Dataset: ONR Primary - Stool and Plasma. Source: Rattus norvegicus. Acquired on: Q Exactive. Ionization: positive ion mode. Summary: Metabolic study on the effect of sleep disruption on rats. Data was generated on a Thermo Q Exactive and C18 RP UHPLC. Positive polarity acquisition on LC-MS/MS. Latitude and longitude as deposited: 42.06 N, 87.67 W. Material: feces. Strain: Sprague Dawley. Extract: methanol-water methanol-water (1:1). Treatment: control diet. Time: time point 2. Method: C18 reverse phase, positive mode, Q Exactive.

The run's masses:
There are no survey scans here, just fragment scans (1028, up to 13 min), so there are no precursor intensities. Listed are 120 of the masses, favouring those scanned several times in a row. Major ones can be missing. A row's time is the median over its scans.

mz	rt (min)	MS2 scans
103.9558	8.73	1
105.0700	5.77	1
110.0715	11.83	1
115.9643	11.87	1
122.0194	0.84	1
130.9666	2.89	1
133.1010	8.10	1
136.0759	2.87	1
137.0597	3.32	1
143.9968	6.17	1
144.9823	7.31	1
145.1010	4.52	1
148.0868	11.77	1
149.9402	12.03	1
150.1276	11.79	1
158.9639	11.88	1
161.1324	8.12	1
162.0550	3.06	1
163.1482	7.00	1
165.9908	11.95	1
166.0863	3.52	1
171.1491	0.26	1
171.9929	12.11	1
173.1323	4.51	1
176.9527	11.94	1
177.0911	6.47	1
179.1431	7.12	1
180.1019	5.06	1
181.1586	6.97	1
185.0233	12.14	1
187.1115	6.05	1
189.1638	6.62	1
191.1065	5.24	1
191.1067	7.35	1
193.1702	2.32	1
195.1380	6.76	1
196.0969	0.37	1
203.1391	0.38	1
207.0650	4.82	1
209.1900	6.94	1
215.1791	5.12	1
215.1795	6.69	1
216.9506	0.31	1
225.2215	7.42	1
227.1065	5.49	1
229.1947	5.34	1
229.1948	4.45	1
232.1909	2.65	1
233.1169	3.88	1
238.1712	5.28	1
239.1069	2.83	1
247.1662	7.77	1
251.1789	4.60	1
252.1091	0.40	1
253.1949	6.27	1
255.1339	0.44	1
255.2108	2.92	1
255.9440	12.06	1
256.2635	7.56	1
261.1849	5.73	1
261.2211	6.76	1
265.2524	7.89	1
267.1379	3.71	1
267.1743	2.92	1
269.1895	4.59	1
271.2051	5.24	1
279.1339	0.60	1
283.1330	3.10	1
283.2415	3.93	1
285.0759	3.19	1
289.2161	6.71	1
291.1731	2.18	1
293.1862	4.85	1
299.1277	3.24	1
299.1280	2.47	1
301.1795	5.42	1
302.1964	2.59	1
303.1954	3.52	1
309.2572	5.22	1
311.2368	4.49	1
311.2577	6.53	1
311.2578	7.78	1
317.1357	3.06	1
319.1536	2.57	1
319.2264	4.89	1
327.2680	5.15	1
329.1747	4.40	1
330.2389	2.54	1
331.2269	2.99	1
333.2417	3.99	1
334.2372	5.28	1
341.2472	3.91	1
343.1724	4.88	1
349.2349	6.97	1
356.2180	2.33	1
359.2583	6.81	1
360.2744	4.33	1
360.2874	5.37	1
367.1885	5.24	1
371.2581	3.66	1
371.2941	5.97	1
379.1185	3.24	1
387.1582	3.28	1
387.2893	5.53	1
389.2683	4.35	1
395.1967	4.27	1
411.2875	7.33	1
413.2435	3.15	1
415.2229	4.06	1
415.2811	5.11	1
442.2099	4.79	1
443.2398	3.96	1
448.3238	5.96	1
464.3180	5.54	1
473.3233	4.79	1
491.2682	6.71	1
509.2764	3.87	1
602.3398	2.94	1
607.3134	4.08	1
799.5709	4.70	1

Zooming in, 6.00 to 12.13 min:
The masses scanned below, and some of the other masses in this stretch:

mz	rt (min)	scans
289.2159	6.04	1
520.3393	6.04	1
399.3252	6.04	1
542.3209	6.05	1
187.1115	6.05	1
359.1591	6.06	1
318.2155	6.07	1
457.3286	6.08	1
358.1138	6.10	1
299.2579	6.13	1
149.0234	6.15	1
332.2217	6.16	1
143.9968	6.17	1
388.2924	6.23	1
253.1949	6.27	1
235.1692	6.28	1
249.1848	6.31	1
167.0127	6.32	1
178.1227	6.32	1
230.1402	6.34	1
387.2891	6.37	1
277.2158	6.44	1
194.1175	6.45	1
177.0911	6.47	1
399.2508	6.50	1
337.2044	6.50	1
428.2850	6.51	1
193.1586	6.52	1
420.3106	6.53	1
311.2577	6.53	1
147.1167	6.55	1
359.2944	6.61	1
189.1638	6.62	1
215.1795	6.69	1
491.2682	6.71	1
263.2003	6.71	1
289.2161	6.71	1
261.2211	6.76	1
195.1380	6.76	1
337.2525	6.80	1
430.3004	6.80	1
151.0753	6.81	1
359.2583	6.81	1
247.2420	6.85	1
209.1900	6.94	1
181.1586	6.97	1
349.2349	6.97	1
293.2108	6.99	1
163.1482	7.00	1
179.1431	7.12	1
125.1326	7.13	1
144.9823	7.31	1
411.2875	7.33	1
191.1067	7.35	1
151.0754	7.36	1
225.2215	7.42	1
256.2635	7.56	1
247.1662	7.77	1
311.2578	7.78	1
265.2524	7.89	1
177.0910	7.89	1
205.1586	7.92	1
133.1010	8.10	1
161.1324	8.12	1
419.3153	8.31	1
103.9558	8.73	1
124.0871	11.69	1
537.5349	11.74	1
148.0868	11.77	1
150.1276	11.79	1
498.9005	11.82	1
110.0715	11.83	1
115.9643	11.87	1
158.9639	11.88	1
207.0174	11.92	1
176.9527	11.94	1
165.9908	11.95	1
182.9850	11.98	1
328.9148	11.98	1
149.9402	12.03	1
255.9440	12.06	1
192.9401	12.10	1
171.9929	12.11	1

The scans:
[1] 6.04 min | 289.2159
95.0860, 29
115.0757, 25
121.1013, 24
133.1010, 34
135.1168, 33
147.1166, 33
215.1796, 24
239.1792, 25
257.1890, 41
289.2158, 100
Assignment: The ion is C19H29O2+. Confidence 1.00.
Peaks: 95.0860: C7H11+; 115.0757: C6H11O2+; 121.1013: C9H13+; 133.1010: C10H13+; 135.1168: C10H15+; 147.1166: C11H15+; 215.1796: C16H23+ (loss of C3H6O2); 239.1792: C18H23+; 289.2158: C19H29O2+ precursor

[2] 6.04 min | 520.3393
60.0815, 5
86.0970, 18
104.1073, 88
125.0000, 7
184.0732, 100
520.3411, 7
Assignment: [M+H]+ of LPC 18:2, C26H50NO7P (rule-based lipid annotation).
Peaks: 60.0815: C3H10N+; 86.0970: C5H12N+; 104.1073: C5H14NO+; 125.0000: C2H6O4P+; 184.0732: C5H15NO4P+; 520.3411: C26H51NO7P+ precursor

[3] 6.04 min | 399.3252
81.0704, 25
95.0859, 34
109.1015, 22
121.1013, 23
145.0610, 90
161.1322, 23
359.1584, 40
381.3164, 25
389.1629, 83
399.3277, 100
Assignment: The ion is C27H43O2+. Confidence 0.96. Likely class: Steroids and steroid derivatives.
Peaks: 81.0704: C6H9+; 95.0859: C7H11+; 109.1015: C8H13+; 121.1013: C9H13+; 161.1322: C12H17+; 381.3164: C27H41O+ (loss of H2O); 399.3277: C27H43O2+ precursor
Candidates for C27H44O3 [M+H-H2O]+, with the chance of each: 3-hydroxy-5-cholestenoic acid, CC(CCCC(C)C1CCC2C3CC=C4CC(O)CCC4(C)C3CCC12C)C(=O)O: 11%; not listed: 89%

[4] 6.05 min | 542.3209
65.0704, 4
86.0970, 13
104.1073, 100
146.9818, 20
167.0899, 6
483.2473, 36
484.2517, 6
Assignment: Appears at about the same time as scan 2, and together they fit one molecule, C26H50NO7P, as [M+H]+ there and [M+Na]+ here. That would make the ion C26H50NNaO7P+.
Peaks: 86.0970: C5H12N+; 104.1073: C5H14NO+; 146.9818: C2H5NaO4P+; 483.2473: C23H41NaO7P+ (loss of C3H9N)

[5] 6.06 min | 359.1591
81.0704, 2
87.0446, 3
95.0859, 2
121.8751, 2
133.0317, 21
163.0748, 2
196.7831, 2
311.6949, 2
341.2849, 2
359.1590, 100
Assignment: By mass alone: 95.0859 C7H11+, 87.0446 C4H7O2+, 81.0704 C6H9+.

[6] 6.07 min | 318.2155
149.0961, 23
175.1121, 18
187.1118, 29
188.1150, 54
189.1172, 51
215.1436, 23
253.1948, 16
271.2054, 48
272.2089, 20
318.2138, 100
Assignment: By mass alone: 149.0961 C10H13O+.

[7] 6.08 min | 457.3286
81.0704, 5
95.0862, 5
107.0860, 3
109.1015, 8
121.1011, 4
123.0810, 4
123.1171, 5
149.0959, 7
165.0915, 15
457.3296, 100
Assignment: Tentative formulas, best first: C27H46NaO4+, score 0.13. By mass alone: 165.0915 C10H13O2+, 149.0959 C10H13O+, 123.1171 C9H15+, 123.0810 C8H11O+, 121.1011 C9H13+, 109.1015 C8H13+, 107.0860 C8H11+, 95.0862 C7H11+, 81.0704 C6H9+.

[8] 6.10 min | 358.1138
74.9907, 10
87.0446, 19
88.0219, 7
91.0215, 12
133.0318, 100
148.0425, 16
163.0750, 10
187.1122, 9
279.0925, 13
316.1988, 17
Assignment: Tentative composition C16H24NO4S2+. Confidence 0.54.
Peaks: 74.9907: C2H3OS+; 87.0446: C4H7O2+; 88.0219: C3H6NS+; 91.0215: C3H7OS+; 133.0318: C5H9O2S+; 148.0425: C5H10NO2S+; 163.0750: C10H11O2+; 187.1122: C13H15O+; 279.0925: C14H17NO3S+•

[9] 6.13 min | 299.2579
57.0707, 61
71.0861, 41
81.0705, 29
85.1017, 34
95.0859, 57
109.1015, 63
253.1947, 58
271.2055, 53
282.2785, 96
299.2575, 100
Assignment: The ion is C18H35O3+. Confidence 0.99. Likely class: Glycerolipids.
Peaks: 57.0707: C4H9+; 71.0861: C5H11+; 81.0705: C6H9+; 85.1017: C6H13+; 95.0859: C7H11+; 109.1015: C8H13+; 299.2575: C18H35O3+ precursor

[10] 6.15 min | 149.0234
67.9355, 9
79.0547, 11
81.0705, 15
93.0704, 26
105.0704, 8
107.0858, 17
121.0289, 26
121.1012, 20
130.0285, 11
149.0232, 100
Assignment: Tentative composition C8H5O3+.

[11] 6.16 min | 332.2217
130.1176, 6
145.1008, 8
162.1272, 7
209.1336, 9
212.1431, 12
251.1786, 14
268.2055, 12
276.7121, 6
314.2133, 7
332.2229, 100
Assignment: Tentative composition C20H30NO3+.

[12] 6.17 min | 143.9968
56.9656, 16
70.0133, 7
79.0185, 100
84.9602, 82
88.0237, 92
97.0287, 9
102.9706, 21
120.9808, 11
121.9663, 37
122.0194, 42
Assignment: By mass alone: 97.0287 C5H5O2+, 79.0185 C5H3O+.

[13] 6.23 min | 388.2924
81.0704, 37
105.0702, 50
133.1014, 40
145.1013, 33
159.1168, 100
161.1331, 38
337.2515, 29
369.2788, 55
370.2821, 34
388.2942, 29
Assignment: [M+H-2H2O]+ of C25H42O5; a weak lead is COC(=O)CCC(C)C1CCC2C3C(O)C(O)C4CC(O)CCC4(C)C3CCC12C or something close to it. The selected precursor is its M+1 isotope peak. Confidence 0.62.

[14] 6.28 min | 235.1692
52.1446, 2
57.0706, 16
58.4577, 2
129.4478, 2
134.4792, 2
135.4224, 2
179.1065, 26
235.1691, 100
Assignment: [M+H]+ of C15H22O2, probably 3,5-Ditert-butyl-4-hydroxybenzaldehyde, CC(C)(C)c1cc(C=O)cc(C(C)(C)C)c1O. Confidence 0.88.
Peaks: 57.0706: C4H9+; 179.1065: C11H15O2+ (loss of C4H8); 235.1691: C15H23O2+ precursor
Candidates for C15H22O2 [M+H]+, with the chance of each: 3,5-Ditert-butyl-4-hydroxybenzaldehyde, CC(C)(C)c1cc(C=O)cc(C(C)(C)C)c1O: 88%; 3,5-Di-tert-butylsalicylaldehyde, CC(C)(C)c1cc(C=O)c(O)c(C(C)(C)C)c1: 6%; not listed: 6%

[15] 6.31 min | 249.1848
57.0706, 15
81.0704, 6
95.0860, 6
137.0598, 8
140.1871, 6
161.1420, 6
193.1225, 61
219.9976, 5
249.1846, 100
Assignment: [M+H]+ of C16H24O2, probably 3',5'-Bis(tert-butyl)-4'-hydroxyacetophenone, CC(=O)c1cc(C(C)(C)C)c(O)c(C(C)(C)C)c1. Confidence 0.74.
Peaks: 57.0706: C4H9+; 81.0704: C6H9+; 95.0860: C7H11+; 137.0598: C8H9O2+; 193.1225: C12H17O2+ (loss of C4H8); 249.1846: C16H25O2+ precursor
Candidates for C16H24O2 [M+H]+, with the chance of each: 3',5'-Bis(tert-butyl)-4'-hydroxyacetophenone, CC(=O)c1cc(C(C)(C)C)c(O)c(C(C)(C)C)c1: 74%; 1-(3,5-ditert-butyl-2-hydroxyphenyl)ethanone, CC(=O)c1cc(C(C)(C)C)cc(C(C)(C)C)c1O: 3%; 7-tert-butyl-2,2,8-trimethyl-3,4-dihydrochromen-6-ol, Cc1c2c(cc(O)c1C(C)(C)C)CCC(C)(C)O2: 3%; not listed: 20%

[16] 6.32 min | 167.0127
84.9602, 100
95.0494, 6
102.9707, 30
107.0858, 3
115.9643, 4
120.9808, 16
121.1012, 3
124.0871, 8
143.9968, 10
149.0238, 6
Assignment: Reads as inorganic or metal-containing ion. Confidence 0.80.

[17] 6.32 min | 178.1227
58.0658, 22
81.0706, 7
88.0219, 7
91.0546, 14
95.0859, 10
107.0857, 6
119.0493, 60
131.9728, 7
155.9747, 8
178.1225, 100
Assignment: Likely formula C11H16NO ([M]+, ion C11H16NO+). Confidence 0.85.
Peaks: 58.0658: C3H8N+; 81.0706: C6H9+ (loss of C5H7NO); 91.0546: C7H7+ (loss of C4H9NO); 95.0859: C7H11+ (loss of C4H5NO); 107.0857: C8H11+ (loss of C3H5NO); 119.0493: C8H7O+ (loss of C3H9N); 178.1225: C11H16NO+ precursor
Candidates for C11H16NO [M]+, with the chance of each: (2-formylphenyl)methyl-trimethylazanium, C[N+](C)(C)Cc1ccccc1C=O: 35%; trimethyl(phenacyl)azanium, C[N+](C)(C)CC(=O)c1ccccc1: 14%; (3-formylphenyl)methyl-trimethylazanium, C[N+](C)(C)Cc1cccc(C=O)c1: 12%; (4-formylphenyl)methyl-trimethylazanium, C[N+](C)(C)Cc1ccc(C=O)cc1: 10%; not listed: 29%

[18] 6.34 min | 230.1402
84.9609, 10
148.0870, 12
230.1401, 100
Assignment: Likely formula C12H15N5 ([M+H]+, ion C12H16N5+). This scan alone may not settle the call. Confidence 0.90.
Peaks: 148.0870: C8H10N3+ (loss of C4H6N2); 230.1401: C12H16N5+ precursor
Candidates for C12H15N5 [M+H]+, with the chance of each: Cc1cc(Nc2cc(C)nc(C)n2)nc(C)n1: 44%; Cc1cc(Nc2nc(C)cc(C)n2)nc(C)n1 (in silico): 3%; not listed: 53%

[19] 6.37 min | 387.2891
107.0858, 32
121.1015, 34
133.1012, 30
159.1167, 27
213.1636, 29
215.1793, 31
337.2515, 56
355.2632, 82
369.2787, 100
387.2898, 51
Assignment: [M+H-2H2O]+ of C25H42O5; a weak lead is Cholic Acid, Methyl Ester, COC(=O)CCC(C)C1CCC2C3C(O)CC4CC(O)CCC4(C)C3CC(O)C12C or something close to it. Confidence 0.51. Likely class: Steroids and steroid derivatives.
Peaks: 107.0858: C8H11+; 121.1015: C9H13+; 133.1012: C10H13+; 159.1167: C12H15+; 213.1636: C16H21+; 215.1793: C16H23+; 355.2632: C24H35O2+ (loss of CH4O); 369.2787: C25H37O2+ (loss of H2O); 387.2898: C25H39O3+ precursor

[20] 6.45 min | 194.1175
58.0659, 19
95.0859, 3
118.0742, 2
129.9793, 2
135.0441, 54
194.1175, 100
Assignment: Tentatively (4-carboxyphenyl)methyl-trimethylazanium, C[N+](C)(C)Cc1ccc(C(=O)O)cc1 (C11H16NO2, [M]+). Confidence 0.58.
Peaks: 58.0659: C3H8N+; 95.0859: C7H11+ (loss of C4H5NO2); 135.0441: C8H7O2+ (loss of C3H9N); 194.1175: C11H16NO2+ precursor
Candidates for C11H16NO2 [M]+, with the chance of each: (4-carboxyphenyl)methyl-trimethylazanium, C[N+](C)(C)Cc1ccc(C(=O)O)cc1: 58%; (3-carboxyphenyl)methyl-trimethylazanium, C[N+](C)(C)Cc1cccc(C(=O)O)c1: 6%; not listed: 36%

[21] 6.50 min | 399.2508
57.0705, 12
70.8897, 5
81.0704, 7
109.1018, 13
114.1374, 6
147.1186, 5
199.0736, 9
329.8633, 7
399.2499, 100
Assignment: Tentatively Tri(butoxyethyl)phosphate, CCCCOCCOP(=O)(OCCOCCCC)OCCOCCCC (C18H39O7P, [M+H]+). Confidence 0.55.
Peaks: 57.0705: C4H9+; 81.0704: C6H9+; 109.1018: C8H13+; 199.0736: C6H16O5P+; 399.2499: C18H40O7P+ precursor
Candidates for C18H39O7P [M+H]+, with the chance of each: Tri(butoxyethyl)phosphate, CCCCOCCOP(=O)(OCCOCCCC)OCCOCCCC: 55%; not listed: 45%

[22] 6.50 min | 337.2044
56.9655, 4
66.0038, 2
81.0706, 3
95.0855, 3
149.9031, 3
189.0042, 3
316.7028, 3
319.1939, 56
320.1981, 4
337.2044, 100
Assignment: Tentative formulas, best first: C19H30ClN2O+, score 0.24. Mass differences fit H2O to 319.1939. By mass alone: 95.0855 C7H11+.

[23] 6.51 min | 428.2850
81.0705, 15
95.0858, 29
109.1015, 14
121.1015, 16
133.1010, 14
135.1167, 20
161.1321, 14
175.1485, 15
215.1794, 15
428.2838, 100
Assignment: Tentative composition C25H40NaO4+. The selected precursor is its M+1 isotope peak. Confidence 0.69.

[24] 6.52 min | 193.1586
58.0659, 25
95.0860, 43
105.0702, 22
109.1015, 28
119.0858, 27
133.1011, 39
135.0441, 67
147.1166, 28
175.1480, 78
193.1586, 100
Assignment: Likely formula C13H20O ([M+H]+, ion C13H21O+). Confidence 0.80.
Peaks: 95.0860: C7H11+ (loss of C6H10O); 105.0702: C8H9+ (loss of C5H12O); 109.1015: C8H13+ (loss of C5H8O); 119.0858: C9H11+ (loss of C4H10O); 133.1011: C10H13+ (loss of C3H8O); 147.1166: C11H15+ (loss of C2H6O); 175.1480: C13H19+ (loss of H2O); 193.1586: C13H21O+ precursor

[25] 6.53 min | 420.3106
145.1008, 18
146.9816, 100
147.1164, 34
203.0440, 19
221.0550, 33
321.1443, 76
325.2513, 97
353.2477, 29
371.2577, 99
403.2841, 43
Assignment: Likely formula C25H38O4 ([M+NH4]+, ion C25H42NO4+).

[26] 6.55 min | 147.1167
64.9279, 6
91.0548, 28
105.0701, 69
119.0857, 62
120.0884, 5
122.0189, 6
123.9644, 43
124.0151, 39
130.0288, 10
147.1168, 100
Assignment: Tentative composition C11H15+. Confidence 0.89.
Peaks: 91.0548: C7H7+ (loss of C4H8); 105.0701: C8H9+ (loss of C3H6); 119.0857: C9H11+ (loss of C2H4); 147.1168: C11H15+ precursor

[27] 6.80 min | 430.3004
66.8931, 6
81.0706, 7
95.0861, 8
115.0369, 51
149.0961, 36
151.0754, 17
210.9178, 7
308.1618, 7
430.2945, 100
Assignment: By mass alone: 149.0961 C10H13O+, 95.0861 C7H11+.

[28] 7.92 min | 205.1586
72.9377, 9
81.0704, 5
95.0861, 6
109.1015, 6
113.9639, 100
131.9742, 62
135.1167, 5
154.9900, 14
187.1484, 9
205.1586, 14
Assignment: The ion is C14H21O+. Some main peaks are unassigned, so the spectrum may be mixed.

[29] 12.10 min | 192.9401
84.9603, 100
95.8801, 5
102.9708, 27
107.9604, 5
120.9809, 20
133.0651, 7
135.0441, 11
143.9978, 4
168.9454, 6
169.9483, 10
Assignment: Reads as inorganic or metal-containing ion. Confidence 0.80.

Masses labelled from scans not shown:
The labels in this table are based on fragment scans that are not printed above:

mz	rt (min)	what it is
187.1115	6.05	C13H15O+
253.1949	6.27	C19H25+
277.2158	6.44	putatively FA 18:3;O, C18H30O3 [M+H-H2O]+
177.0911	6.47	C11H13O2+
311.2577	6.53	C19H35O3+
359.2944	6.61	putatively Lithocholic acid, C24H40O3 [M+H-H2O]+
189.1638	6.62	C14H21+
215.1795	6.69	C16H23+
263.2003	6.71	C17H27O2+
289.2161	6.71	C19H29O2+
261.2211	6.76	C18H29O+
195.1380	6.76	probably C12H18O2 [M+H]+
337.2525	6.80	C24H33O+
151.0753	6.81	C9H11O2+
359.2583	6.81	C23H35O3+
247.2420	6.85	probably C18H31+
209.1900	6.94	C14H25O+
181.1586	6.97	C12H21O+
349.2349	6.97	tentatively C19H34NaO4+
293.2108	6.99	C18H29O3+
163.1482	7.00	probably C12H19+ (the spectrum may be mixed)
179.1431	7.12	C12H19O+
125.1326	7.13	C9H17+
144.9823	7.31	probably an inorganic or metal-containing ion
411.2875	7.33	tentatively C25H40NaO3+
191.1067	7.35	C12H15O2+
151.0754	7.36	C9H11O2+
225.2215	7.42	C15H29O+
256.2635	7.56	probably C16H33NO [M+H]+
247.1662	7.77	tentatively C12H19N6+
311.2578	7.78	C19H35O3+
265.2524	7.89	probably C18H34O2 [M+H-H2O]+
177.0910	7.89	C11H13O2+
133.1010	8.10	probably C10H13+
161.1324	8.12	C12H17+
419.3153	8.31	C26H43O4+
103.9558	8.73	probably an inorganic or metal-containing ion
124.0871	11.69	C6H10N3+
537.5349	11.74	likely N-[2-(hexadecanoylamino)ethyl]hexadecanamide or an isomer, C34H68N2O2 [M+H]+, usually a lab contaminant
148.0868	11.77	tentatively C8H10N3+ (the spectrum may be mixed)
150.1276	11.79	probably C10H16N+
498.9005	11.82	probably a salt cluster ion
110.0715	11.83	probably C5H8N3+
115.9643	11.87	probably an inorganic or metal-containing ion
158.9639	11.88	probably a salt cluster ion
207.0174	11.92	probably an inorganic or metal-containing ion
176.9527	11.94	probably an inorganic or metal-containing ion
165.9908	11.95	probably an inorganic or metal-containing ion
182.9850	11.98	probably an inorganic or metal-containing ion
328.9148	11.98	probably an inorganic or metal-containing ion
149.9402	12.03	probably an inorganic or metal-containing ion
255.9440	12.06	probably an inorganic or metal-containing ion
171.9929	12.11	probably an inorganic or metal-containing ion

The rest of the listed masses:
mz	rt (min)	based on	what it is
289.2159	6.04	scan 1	C19H29O2+
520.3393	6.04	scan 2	LPC 18:2, C26H50NO7P [M+H]+
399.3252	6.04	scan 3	C27H43O2+
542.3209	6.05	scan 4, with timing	probably [M+Na]+ of the molecule that gives 520.3393 (LPC 18:2)
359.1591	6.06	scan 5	not assigned
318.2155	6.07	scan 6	not assigned
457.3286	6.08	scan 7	not assigned
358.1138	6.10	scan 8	tentatively C16H24NO4S2+
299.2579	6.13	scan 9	C18H35O3+
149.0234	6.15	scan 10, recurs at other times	tentatively C8H5O3+ (perhaps background, or a peak's tail)
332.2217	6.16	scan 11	tentatively C20H30NO3+
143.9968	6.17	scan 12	not assigned
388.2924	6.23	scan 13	perhaps an isotope peak of C25H39O3+
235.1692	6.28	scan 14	likely 3,5-Ditert-butyl-4-hydroxybenzaldehyde, C15H22O2 [M+H]+, usually a lab contaminant
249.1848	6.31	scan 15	likely 3',5'-Bis(tert-butyl)-4'-hydroxyacetophenone, C16H24O2 [M+H]+, usually a lab contaminant
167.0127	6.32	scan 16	probably an inorganic or metal-containing ion
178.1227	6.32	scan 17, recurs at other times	probably C11H16NO [M]+ (perhaps background, or a peak's tail)
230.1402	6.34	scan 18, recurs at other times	probably C12H15N5 [M+H]+ (perhaps background, or a peak's tail)
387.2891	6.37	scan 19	tentatively Cholic Acid, Methyl Ester or an isomer, C25H42O5 [M+H-2H2O]+
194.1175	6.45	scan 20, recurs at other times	tentatively (4-carboxyphenyl)methyl-trimethylazanium, C11H16NO2 [M]+, usually a lab contaminant (perhaps background, or a peak's tail)
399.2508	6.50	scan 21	tentatively Tri(butoxyethyl)phosphate, C18H39O7P [M+H]+, usually a lab contaminant
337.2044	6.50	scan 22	not assigned
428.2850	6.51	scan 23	perhaps an isotope peak of C25H40NaO4+
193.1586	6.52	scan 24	probably C13H20O [M+H]+
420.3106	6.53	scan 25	probably C25H38O4 [M+NH4]+
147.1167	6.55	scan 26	tentatively C11H15+
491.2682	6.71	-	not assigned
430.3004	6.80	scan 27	not assigned
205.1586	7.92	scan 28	probably C14H21O+ (the spectrum may be mixed)
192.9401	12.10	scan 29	probably an inorganic or metal-containing ion

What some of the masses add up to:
- At 6.04 min, 2 masses probably come from one molecule, LPC 18:2 (C26H50NO7P): 520.3393 [M+H]+ and 542.3209 [M+Na]+.